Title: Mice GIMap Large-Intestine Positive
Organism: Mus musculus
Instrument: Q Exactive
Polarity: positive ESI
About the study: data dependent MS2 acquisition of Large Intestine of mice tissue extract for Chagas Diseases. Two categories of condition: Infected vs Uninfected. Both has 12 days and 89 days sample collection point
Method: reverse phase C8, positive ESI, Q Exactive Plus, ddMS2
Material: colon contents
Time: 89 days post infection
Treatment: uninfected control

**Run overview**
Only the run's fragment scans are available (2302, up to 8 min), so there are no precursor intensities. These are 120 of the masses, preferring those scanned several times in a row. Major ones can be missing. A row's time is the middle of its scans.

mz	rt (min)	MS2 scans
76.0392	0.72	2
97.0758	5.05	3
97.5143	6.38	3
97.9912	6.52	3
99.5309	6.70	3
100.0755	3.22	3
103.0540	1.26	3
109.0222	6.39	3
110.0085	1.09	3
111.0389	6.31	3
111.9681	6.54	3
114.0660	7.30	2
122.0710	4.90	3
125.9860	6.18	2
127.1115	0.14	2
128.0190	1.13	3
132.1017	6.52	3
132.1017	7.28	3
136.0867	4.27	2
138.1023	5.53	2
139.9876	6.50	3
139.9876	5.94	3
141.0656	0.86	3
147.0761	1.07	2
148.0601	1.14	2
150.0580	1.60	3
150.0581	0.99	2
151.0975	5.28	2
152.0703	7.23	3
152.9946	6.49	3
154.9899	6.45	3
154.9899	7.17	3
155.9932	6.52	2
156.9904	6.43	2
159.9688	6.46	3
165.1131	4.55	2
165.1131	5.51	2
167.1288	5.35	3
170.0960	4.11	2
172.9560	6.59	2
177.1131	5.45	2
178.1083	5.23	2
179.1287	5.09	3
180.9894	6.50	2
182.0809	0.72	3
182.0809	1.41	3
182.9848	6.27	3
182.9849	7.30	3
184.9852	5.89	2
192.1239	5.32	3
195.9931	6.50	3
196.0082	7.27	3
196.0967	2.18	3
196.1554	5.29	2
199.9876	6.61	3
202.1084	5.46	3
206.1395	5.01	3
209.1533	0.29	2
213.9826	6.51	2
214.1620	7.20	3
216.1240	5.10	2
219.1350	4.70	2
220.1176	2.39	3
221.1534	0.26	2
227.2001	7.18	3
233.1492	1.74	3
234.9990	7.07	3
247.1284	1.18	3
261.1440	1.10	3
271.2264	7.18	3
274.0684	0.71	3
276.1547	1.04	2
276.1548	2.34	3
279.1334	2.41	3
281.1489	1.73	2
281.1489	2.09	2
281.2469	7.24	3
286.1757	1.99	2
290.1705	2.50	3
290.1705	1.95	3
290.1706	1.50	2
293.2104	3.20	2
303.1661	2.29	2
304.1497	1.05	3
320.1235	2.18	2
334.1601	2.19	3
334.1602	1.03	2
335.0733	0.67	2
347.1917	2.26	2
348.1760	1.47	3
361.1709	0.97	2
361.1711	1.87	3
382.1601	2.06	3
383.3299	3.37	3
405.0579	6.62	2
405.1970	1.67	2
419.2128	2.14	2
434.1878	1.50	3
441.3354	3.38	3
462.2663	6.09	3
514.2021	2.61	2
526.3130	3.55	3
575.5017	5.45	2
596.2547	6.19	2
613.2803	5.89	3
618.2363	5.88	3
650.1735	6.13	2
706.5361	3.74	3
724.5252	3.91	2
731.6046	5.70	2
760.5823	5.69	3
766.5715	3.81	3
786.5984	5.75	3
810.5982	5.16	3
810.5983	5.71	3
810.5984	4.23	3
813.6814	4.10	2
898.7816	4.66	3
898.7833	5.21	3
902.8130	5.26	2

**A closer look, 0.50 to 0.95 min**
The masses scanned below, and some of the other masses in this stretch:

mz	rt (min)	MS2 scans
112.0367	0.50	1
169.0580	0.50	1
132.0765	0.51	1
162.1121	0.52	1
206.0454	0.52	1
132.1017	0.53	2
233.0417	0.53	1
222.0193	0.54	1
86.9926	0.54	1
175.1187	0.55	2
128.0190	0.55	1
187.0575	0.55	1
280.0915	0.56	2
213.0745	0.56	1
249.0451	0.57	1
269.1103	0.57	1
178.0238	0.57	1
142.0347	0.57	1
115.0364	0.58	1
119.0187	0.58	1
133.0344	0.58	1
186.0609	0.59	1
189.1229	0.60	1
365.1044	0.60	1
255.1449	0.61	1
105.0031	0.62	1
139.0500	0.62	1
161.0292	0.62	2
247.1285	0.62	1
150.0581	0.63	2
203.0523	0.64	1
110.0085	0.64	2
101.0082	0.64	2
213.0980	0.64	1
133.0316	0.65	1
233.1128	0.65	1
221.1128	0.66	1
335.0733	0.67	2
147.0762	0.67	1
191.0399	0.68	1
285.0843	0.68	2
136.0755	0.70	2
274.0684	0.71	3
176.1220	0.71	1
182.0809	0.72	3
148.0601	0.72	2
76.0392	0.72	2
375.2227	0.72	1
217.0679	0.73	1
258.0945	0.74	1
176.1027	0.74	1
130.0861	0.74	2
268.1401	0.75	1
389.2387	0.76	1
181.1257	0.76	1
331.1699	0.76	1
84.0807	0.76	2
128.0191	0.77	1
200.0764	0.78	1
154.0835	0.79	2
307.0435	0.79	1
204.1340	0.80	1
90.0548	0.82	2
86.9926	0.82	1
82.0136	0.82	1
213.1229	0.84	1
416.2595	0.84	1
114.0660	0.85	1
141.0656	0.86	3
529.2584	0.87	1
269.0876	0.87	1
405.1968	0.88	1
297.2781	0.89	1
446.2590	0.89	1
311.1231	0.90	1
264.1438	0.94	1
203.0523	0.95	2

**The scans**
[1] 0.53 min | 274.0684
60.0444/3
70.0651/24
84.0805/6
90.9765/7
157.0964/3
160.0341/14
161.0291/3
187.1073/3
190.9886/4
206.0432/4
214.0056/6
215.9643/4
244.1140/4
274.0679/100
Ion formula probably C9H17KNO6+. Another ion of the same compound would help confirm this.

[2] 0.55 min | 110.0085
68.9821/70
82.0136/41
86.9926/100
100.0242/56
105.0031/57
Reads as magnesium adduct ion (MgC3H4NO2+).

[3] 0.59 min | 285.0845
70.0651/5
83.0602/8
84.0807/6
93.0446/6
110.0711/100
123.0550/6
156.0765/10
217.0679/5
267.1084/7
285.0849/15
Ion formula probably C10H18KN2O5+. Another ion of the same compound would help confirm this. Some main peaks are unassigned, so the spectrum may be mixed.

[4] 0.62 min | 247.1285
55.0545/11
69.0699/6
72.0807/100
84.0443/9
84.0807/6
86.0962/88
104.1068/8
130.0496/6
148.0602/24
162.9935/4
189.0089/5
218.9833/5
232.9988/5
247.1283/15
Likely Val-Glu, CC(C)C(N)C(=O)NC(CCC(=O)O)C(=O)O or a close isomer (C10H18N2O5, [M+H]+). Class: Carboxylic acids and derivatives.
Peaks: 247.1283 = C10H19N2O5+ (precursor); 148.0602 = C5H10NO4+ (loss of C5H9NO); 130.0496 = C5H8NO3+; 104.1068 = C5H14NO+; 86.0962 = C5H12N+; 84.0807 = C5H10N+; 84.0443 = C4H6NO+; 72.0807 = C4H10N+; 69.0699 = C5H9+; 55.0545 = C4H7+

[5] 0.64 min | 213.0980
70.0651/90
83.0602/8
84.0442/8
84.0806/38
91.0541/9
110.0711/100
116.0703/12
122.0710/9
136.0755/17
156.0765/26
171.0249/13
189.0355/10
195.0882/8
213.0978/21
Ion formula probably C8H13N4O3+. This spectrum alone may not be enough to confirm it.
Chance of each structure for C8H12N4O3 [M+H]+: Gly-his, NCC(=O)NC(Cc1cnc[nH]1)C(=O)O 47%; other 53%
Peaks: 213.0978 = C8H13N4O3+ (precursor); 195.0882 = C8H11N4O2+ (loss of H2O); 156.0765 = C6H10N3O2+ (loss of C2H3NO); 122.0710 = C6H8N3+ (loss of C2H5NO3); 116.0703 = C5H10NO2+ (loss of C3H3N3O); 110.0711 = C5H8N3+; 84.0806 = C5H10N+; 84.0442 = C4H6NO+; 83.0602 = C4H7N2+; 70.0651 = C4H8N+

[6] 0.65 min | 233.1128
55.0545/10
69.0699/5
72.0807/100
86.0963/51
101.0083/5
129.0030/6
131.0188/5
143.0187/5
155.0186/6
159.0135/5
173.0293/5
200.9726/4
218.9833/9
Likely formula C9H16N2O5 ([M+H]+, ion C9H17N2O5+). This spectrum alone may not be enough to confirm it.
Chance of each structure for C9H16N2O5 [M+H]+: H-val-asp-oh, CC(C)C(N)C(=O)NC(CC(=O)O)C(=O)O 33%; other 67%
Peaks: 86.0963 = C5H12N+; 72.0807 = C4H10N+; 69.0699 = C5H9+; 55.0545 = C4H7+

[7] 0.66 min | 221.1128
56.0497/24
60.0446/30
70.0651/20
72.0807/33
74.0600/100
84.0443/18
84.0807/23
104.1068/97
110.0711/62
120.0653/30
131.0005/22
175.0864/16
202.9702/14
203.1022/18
Likely formula C8H16N2O5 ([M+H]+, ion C8H17N2O5+). Class: Carboxylic acids and derivatives.
Chance of each structure for C8H16N2O5 [M+H]+: threonyl-threonine, CC(O)C(N)C(=O)NC(C(=O)O)C(C)O 20%; CC(O)C(N)C(=O)NC(CCO)C(=O)O (in silico) 5%; other 75%
Peaks: 203.1022 = C8H15N2O4+ (loss of H2O); 120.0653 = C4H10NO3+; 104.1068 = C5H14NO+; 84.0807 = C5H10N+; 84.0443 = C4H6NO+; 74.0600 = C3H8NO+; 72.0807 = C4H10N+; 70.0651 = C4H8N+; 60.0446 = C2H6NO+; 56.0497 = C3H6N+

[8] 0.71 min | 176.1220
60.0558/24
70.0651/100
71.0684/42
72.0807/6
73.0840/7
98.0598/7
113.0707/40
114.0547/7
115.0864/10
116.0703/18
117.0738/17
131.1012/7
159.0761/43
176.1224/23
[M+H]+ of C6H14N4O2; best candidate, uncertain: Arginine, NC(N)=NCCCC(N)C(=O)O. Class: Carboxylic acids and derivatives. The selected precursor is its M+1 isotope peak.

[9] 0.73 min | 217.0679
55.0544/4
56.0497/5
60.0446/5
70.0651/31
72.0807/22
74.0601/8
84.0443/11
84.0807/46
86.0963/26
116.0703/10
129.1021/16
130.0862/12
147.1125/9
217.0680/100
Low-mass fragments fit 84.0443 C4H6NO+, 74.0601 C3H8NO+, 70.0651 C4H8N+, 60.0446 C2H6NO+, 56.0497 C3H6N+, 55.0544 C4H7+.

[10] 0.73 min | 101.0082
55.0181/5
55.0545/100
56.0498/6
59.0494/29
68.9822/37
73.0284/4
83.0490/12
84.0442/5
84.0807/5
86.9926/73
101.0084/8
Reads as magnesium adduct ion (MgC2H5O3+). This scan alone may not settle the call.

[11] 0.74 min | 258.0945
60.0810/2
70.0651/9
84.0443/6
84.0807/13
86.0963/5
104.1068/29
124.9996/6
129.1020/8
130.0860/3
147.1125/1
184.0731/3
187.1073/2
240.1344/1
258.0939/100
Ion formula probably C9H17NNaO6+. Another ion of the same compound would help confirm this.
Peaks: 258.0939 = C9H17NNaO6+ (precursor); 130.0860 = C6H12NO2+; 104.1068 = C5H14NO+; 86.0963 = C5H12N+; 84.0807 = C5H10N+; 84.0443 = C4H6NO+; 70.0651 = C4H8N+; 60.0810 = C3H10N+

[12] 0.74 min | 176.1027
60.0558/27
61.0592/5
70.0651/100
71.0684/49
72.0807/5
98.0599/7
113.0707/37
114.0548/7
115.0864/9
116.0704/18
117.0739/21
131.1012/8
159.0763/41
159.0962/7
[M+H]+ of C6H13N3O3, probably Citrulline, NC(=O)NCCCC(N)C(=O)O. Class: Carboxylic acids and derivatives.
Chance of each structure for C6H13N3O3 [M+H]+: Citrulline, NC(=O)NCCCC(N)C(=O)O 80%; other 20%
Peaks: 159.0763 = C6H11N2O3+ (loss of NH3); 116.0704 = C5H10NO2+ (*CCCC(N)C(=O)O); 115.0864 = C5H11N2O+ (loss of CH3NO2); 114.0548 = C5H8NO2+ (loss of CH6N2O); 113.0707 = C5H9N2O+ (loss of CH5NO2); 98.0599 = C5H8NO+ (loss of CH6N2O2); 72.0807 = C4H10N+; 70.0651 = C4H8N+

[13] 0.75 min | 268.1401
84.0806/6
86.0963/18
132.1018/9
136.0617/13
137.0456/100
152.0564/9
Likely formula C11H17N5O3 ([M+H]+, ion C11H18N5O3+). Class: Carboxylic acids and derivatives.
Peaks: 152.0564 = C5H6N5O+; 137.0456 = C5H5N4O+; 136.0617 = C5H6N5+; 132.1018 = C6H14NO2+; 86.0963 = C5H12N+; 84.0806 = C5H10N+

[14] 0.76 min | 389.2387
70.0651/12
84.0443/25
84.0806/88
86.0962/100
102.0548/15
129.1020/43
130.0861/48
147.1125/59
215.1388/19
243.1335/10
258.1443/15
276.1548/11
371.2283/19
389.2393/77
[M+H]+ of C17H32N4O6; a weak lead is glutamylleucyllysine, CC(C)CC(NC(=O)C(N)CCC(=O)O)C(=O)NC(CCCCN)C(=O)O or something close to it. Class: Polypeptides.
Chance of each structure for C17H32N4O6 [M+H]+: glutamylleucyllysine, CC(C)CC(NC(=O)C(N)CCC(=O)O)C(=O)NC(CCCCN)C(=O)O 21%; leucylglutamyllysine, CC(C)CC(N)C(=O)NC(CCC(=O)O)C(=O)NC(CCCCN)C(=O)O 9%; glutamylisoleucyllysine, CCC(C)C(NC(=O)C(N)CCC(=O)O)C(=O)NC(CCCCN)C(=O)O 6%; IEK, CCC(C)C(N)C(=O)NC(CCC(=O)O)C(=O)NC(CCCCN)C(=O)O 4%; other 60%
Peaks: 389.2393 = C17H33N4O6+ (precursor); 371.2283 = C17H31N4O5+ (loss of H2O); 276.1548 = C11H22N3O5+; 258.1443 = C11H20N3O4+; 243.1335 = C11H19N2O4+; 215.1388 = C10H19N2O3+; 147.1125 = C6H15N2O2+; 130.0861 = C6H12NO2+; 129.1020 = C6H13N2O+; 102.0548 = C4H8NO2+; 86.0962 = C5H12N+; 84.0806 = C5H10N+; 84.0443 = C4H6NO+; 70.0651 = C4H8N+

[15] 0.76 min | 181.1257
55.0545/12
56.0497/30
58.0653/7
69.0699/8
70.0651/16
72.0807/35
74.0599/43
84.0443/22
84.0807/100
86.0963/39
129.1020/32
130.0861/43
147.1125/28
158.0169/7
Not annotated.

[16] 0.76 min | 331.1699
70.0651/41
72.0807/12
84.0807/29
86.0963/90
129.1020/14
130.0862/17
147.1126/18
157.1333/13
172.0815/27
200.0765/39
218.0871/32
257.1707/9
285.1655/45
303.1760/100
Mass differences fit CO to 303.1760, CH2O2 to 285.1655. Low-mass fragments fit 157.1333 C8H17N2O+, 147.1126 C6H15N2O2+, 130.0862 C6H12NO2+, 129.1020 C6H13N2O+, 86.0963 C5H12N+, 84.0807 C5H10N+, 72.0807 C4H10N+, 70.0651 C4H8N+.

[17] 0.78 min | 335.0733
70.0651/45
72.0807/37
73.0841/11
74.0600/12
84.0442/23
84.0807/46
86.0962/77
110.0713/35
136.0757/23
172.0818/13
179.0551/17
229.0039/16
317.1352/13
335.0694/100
Low-mass fragments fit 110.0713 C5H8N3+, 86.0962 C5H12N+, 84.0807 C5H10N+, 84.0442 C4H6NO+, 74.0600 C3H8NO+, 72.0807 C4H10N+, 70.0651 C4H8N+.

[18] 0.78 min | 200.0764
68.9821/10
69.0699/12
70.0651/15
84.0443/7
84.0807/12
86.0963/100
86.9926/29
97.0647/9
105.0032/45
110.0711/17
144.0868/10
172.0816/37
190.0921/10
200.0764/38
Mass differences fit CO to 172.0816.

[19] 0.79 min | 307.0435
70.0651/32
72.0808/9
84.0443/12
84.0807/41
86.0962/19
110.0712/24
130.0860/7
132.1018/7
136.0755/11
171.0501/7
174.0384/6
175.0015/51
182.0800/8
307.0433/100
Mass differences fit C5H8O4 to 175.0015. Low-mass fragments fit 130.0860 C6H12NO2+, 110.0712 C5H8N3+, 86.0962 C5H12N+, 84.0807 C5H10N+, 84.0443 C4H6NO+, 72.0808 C4H10N+, 70.0651 C4H8N+. Tentative formulas, best first: C8H12N4O7P+, score 0.20; C9H12ClN4O6+, score 0.09.

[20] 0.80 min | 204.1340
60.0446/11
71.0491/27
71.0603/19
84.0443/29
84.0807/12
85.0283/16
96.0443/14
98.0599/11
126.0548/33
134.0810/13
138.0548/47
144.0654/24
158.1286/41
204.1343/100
Likely formula C8H17N3O3 ([M+H]+, ion C8H18N3O3+).
Chance of each structure for C8H17N3O3 [M+H]+: CN=C(NC)NCCCC(O)C(=O)O (in silico) 15%; other 85%
Peaks: 204.1343 = C8H18N3O3+ (precursor); 158.1286 = C7H16N3O+ (loss of CH2O2); 144.0654 = C6H10NO3+ (loss of C2H8N2); 134.0810 = C5H12NO3+ (loss of C3H6N2); 126.0548 = C6H8NO2+; 98.0599 = C5H8NO+; 96.0443 = C5H6NO+; 85.0283 = C4H5O2+; 84.0807 = C5H10N+; 84.0443 = C4H6NO+; 71.0603 = C3H7N2+; 71.0491 = C4H7O+; 60.0446 = C2H6NO+

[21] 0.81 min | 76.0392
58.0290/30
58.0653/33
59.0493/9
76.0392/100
Likely formula C2H5NO2 ([M+H]+, ion C2H6NO2+).

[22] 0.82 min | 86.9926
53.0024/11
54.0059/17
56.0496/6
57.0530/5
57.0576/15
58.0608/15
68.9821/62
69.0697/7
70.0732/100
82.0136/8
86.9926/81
Mass differences fit H2O to 68.9821.

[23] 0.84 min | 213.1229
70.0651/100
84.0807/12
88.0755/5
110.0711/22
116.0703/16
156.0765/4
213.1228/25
[M+H]+ of C10H16N2O3; a weak lead is Pro-Pro, O=C(O)C1CCCN1C(=O)C1CCCN1 or something close to it. Class: Carboxylic acids and derivatives.
Peaks: 213.1228 = C10H17N2O3+ (precursor); 116.0703 = C5H10NO2+ (loss of C5H7NO); 88.0755 = C4H10NO+; 84.0807 = C5H10N+; 70.0651 = C4H8N+

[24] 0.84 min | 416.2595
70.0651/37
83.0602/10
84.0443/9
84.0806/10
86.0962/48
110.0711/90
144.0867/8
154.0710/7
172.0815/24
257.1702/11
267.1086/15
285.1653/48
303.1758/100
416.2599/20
Low-mass fragments fit 110.0711 C5H8N3+, 86.0962 C5H12N+, 84.0806 C5H10N+, 84.0443 C4H6NO+, 83.0602 C4H7N2+, 70.0651 C4H8N+.

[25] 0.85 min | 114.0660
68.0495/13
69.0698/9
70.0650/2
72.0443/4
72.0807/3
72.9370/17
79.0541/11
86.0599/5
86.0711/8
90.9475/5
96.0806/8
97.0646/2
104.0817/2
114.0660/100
The ion is C4H8N3O+.

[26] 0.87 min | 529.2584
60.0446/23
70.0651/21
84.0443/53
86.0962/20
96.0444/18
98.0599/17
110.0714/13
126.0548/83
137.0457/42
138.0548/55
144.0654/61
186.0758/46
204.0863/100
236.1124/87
Ion formula probably C20H38N6NaO9+. Another ion of the same compound would help confirm this.
Peaks: 236.1124 = C9H18NO6+; 204.0863 = C8H14NO5+; 186.0758 = C8H12NO4+; 144.0654 = C6H10NO3+; 138.0548 = C7H8NO2+; 137.0457 = C5H5N4O+; 126.0548 = C6H8NO2+; 110.0714 = C5H8N3+; 98.0599 = C5H8NO+; 96.0444 = C5H6NO+; 86.0962 = C5H12N+; 84.0443 = C4H6NO+; 70.0651 = C4H8N+; 60.0446 = C2H6NO+

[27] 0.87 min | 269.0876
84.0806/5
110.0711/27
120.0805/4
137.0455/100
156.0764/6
[M+H]+ of C10H12N4O5, probably Inosine, O=c1nc[nH]c2c1ncn2C1OC(CO)C(O)C1O.
Chance of each structure for C10H12N4O5 [M+H]+: Inosine, O=c1nc[nH]c2c1ncn2C1OC(CO)C(O)C1O 78%; Allopurinol riboside, OCC1OC(n2ncc3c(O)ncnc32)C(O)C1O 4%; other 18%
Peaks: 156.0764 = C6H10N3O2+; 137.0455 = C5H5N4O+ (*n1cnc2c(=O)nc[nH]c21); 120.0805 = C8H10N+; 110.0711 = C5H8N3+; 84.0806 = C5H10N+

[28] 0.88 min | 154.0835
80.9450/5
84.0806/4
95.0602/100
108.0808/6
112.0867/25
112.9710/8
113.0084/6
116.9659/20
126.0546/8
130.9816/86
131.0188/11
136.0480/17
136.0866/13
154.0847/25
The ion is C6H13NNaO2+. Another ion of the same compound would help confirm this. Some main peaks are unassigned, so the spectrum may be mixed.

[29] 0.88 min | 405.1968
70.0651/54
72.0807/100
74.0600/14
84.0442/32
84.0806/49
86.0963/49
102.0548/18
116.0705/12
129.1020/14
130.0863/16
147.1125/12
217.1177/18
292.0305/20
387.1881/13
Likely formula C16H28N4O8 ([M+H]+, ion C16H29N4O8+).
Peaks: 217.1177 = C9H17N2O4+; 147.1125 = C6H15N2O2+; 130.0863 = C6H12NO2+; 129.1020 = C6H13N2O+; 116.0705 = C5H10NO2+; 102.0548 = C4H8NO2+; 86.0963 = C5H12N+; 84.0806 = C5H10N+; 84.0442 = C4H6NO+; 74.0600 = C3H8NO+; 72.0807 = C4H10N+; 70.0651 = C4H8N+

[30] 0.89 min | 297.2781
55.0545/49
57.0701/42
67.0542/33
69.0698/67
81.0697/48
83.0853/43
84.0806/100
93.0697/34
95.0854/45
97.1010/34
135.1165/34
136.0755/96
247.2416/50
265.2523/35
Mass differences fit CH4O to 265.2523. Low-mass fragments fit 97.1010 C7H13+, 95.0854 C7H11+, 93.0697 C7H9+, 84.0806 C5H10N+, 83.0853 C6H11+, 81.0697 C6H9+, 69.0698 C5H9+, 67.0542 C5H7+, 57.0701 C4H9+, 55.0545 C4H7+.

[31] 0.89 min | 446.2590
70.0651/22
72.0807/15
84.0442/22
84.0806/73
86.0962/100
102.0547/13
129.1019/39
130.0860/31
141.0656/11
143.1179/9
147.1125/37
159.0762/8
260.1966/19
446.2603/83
Likely formula C19H35N5O7 ([M+H]+, ion C19H36N5O7+).
Peaks: 446.2603 = C19H36N5O7+ (precursor); 260.1966 = C12H26N3O3+; 159.0762 = C6H11N2O3+; 147.1125 = C6H15N2O2+; 143.1179 = C7H15N2O+; 141.0656 = C6H9N2O2+; 130.0860 = C6H12NO2+; 129.1019 = C6H13N2O+; 102.0547 = C4H8NO2+; 86.0962 = C5H12N+; 84.0806 = C5H10N+; 84.0442 = C4H6NO+; 72.0807 = C4H10N+; 70.0651 = C4H8N+

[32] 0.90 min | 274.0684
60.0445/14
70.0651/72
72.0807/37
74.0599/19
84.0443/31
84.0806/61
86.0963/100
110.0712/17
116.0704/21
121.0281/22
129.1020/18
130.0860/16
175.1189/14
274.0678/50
Low-mass fragments fit 130.0860 C6H12NO2+, 129.1020 C6H13N2O+, 116.0704 C5H10NO2+, 110.0712 C5H8N3+, 86.0963 C5H12N+, 84.0806 C5H10N+, 84.0443 C4H6NO+, 74.0599 C3H8NO+, 72.0807 C4H10N+, 70.0651 C4H8N+, 60.0445 C2H6NO+. Tentative formulas, best first: C7H17NO8P+, score 0.23.

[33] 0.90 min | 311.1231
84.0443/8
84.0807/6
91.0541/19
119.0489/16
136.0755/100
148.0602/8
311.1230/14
Likely tyrosylglutamic acid, NC(Cc1ccc(O)cc1)C(=O)NC(CCC(=O)O)C(=O)O or a close isomer (C14H18N2O6, [M+H]+). Class: Carboxylic acids and derivatives.
Peaks: 311.1230 = C14H19N2O6+ (precursor); 148.0602 = C5H10NO4+; 136.0755 = C8H10NO+; 119.0489 = C8H7O+; 91.0541 = C7H7+; 84.0807 = C5H10N+; 84.0443 = C4H6NO+

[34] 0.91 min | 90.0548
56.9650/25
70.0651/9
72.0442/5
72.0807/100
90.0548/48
The ion is C3H8NO2+. Some main peaks are unassigned, so the spectrum may be mixed.

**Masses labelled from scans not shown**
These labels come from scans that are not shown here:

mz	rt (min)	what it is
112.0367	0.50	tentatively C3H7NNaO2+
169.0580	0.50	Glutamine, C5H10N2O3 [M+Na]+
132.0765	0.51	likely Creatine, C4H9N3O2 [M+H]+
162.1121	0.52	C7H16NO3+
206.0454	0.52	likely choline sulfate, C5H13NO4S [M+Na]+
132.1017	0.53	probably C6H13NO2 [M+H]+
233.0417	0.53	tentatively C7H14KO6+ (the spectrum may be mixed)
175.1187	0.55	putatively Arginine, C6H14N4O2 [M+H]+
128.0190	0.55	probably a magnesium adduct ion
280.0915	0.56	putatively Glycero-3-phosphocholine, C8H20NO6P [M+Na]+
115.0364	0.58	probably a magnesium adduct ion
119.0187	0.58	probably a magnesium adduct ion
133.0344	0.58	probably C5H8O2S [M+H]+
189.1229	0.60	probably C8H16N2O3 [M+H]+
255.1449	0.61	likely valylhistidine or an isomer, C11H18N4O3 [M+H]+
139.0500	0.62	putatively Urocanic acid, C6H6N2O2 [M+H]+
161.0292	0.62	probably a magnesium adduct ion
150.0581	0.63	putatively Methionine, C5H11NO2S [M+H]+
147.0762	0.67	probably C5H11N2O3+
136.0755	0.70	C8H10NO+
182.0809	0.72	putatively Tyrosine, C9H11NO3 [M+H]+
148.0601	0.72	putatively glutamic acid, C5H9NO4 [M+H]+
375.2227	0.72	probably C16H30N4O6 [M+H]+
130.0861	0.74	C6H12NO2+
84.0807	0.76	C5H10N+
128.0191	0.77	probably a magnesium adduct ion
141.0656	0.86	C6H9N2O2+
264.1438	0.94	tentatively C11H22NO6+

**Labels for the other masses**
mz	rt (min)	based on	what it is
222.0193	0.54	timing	probably [M+K]+ of the molecule that gives 206.0454 (likely choline sulfate)
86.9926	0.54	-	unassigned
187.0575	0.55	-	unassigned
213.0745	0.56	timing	probably [M+K]+ of the molecule that gives 175.1187 (putatively Arginine)
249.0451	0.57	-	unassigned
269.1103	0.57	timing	probably [M+Na]+ of the molecule that gives 247.1285 (likely Val-Glu or an isomer)
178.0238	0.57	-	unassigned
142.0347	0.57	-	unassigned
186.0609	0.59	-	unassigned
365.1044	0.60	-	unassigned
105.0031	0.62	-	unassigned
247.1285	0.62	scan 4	likely Val-Glu or an isomer, C10H18N2O5 [M+H]+
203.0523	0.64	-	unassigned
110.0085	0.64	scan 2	probably a magnesium adduct ion
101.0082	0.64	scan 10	probably a magnesium adduct ion
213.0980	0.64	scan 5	tentatively C8H13N4O3+
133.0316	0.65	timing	probably [M+H-NH3]+ of the molecule that gives 150.0581 (putatively Methionine)
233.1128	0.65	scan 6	probably C9H16N2O5 [M+H]+
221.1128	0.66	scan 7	probably C8H16N2O5 [M+H]+
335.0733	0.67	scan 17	unassigned
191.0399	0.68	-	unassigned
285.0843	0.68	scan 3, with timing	probably [M+K]+ of the molecule that gives 247.1285 (likely Val-Glu or an isomer)
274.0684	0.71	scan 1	tentatively C9H17KNO6+
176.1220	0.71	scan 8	perhaps an isotope peak of C6H15N4O2+
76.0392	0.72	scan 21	probably C2H5NO2 [M+H]+
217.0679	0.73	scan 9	unassigned
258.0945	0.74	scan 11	tentatively C9H17NNaO6+
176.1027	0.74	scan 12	likely Citrulline, C6H13N3O3 [M+H]+
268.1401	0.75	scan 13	probably C11H17N5O3 [M+H]+
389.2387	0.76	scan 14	tentatively glutamylleucyllysine or an isomer, C17H32N4O6 [M+H]+
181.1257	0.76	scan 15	unassigned
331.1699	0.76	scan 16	unassigned
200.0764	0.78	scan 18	unassigned
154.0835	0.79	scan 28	probably C6H13NNaO2+ (the spectrum may be mixed)
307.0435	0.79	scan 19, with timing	probably [M+K]+ of the molecule that gives 269.0876 (likely Inosine)
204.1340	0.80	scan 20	probably C8H17N3O3 [M+H]+
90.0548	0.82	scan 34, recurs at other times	probably C3H8NO2+ (the spectrum may be mixed) (perhaps background, or a peak's tail)
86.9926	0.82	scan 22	unassigned
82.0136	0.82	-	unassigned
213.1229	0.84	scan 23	tentatively Pro-Pro or an isomer, C10H16N2O3 [M+H]+
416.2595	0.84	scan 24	unassigned
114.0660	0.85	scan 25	probably C4H8N3O+
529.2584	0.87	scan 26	tentatively C20H38N6NaO9+
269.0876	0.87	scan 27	likely Inosine, C10H12N4O5 [M+H]+
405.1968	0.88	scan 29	probably C16H28N4O8 [M+H]+
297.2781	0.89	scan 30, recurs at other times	unassigned (perhaps background, or a peak's tail)
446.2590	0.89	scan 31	probably C19H35N5O7 [M+H]+
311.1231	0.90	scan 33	likely tyrosylglutamic acid or an isomer, C14H18N2O6 [M+H]+
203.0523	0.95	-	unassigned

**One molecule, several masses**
- At 0.52 min, 2 masses probably come from one molecule, likely choline sulfate (C5H13NO4S): 206.0454 [M+Na]+ and 222.0193 [M+K]+.
- At 0.55 min, 2 masses probably come from one molecule, putatively Arginine (C6H14N4O2): 175.1187 [M+H]+ and 213.0745 [M+K]+.
- At 0.62 min, 3 masses probably come from one molecule, likely Val-Glu or an isomer (C10H18N2O5): 247.1285 [M+H]+, 269.1103 [M+Na]+ and 285.0843 [M+K]+.
- At 0.63 min, 2 masses probably come from one molecule, putatively Methionine (C5H11NO2S): 150.0581 [M+H]+ and 133.0316 [M+H-NH3]+.
- At 0.87 min, 2 masses probably come from one molecule, likely Inosine (C10H12N4O5): 269.0876 [M+H]+ and 307.0435 [M+K]+.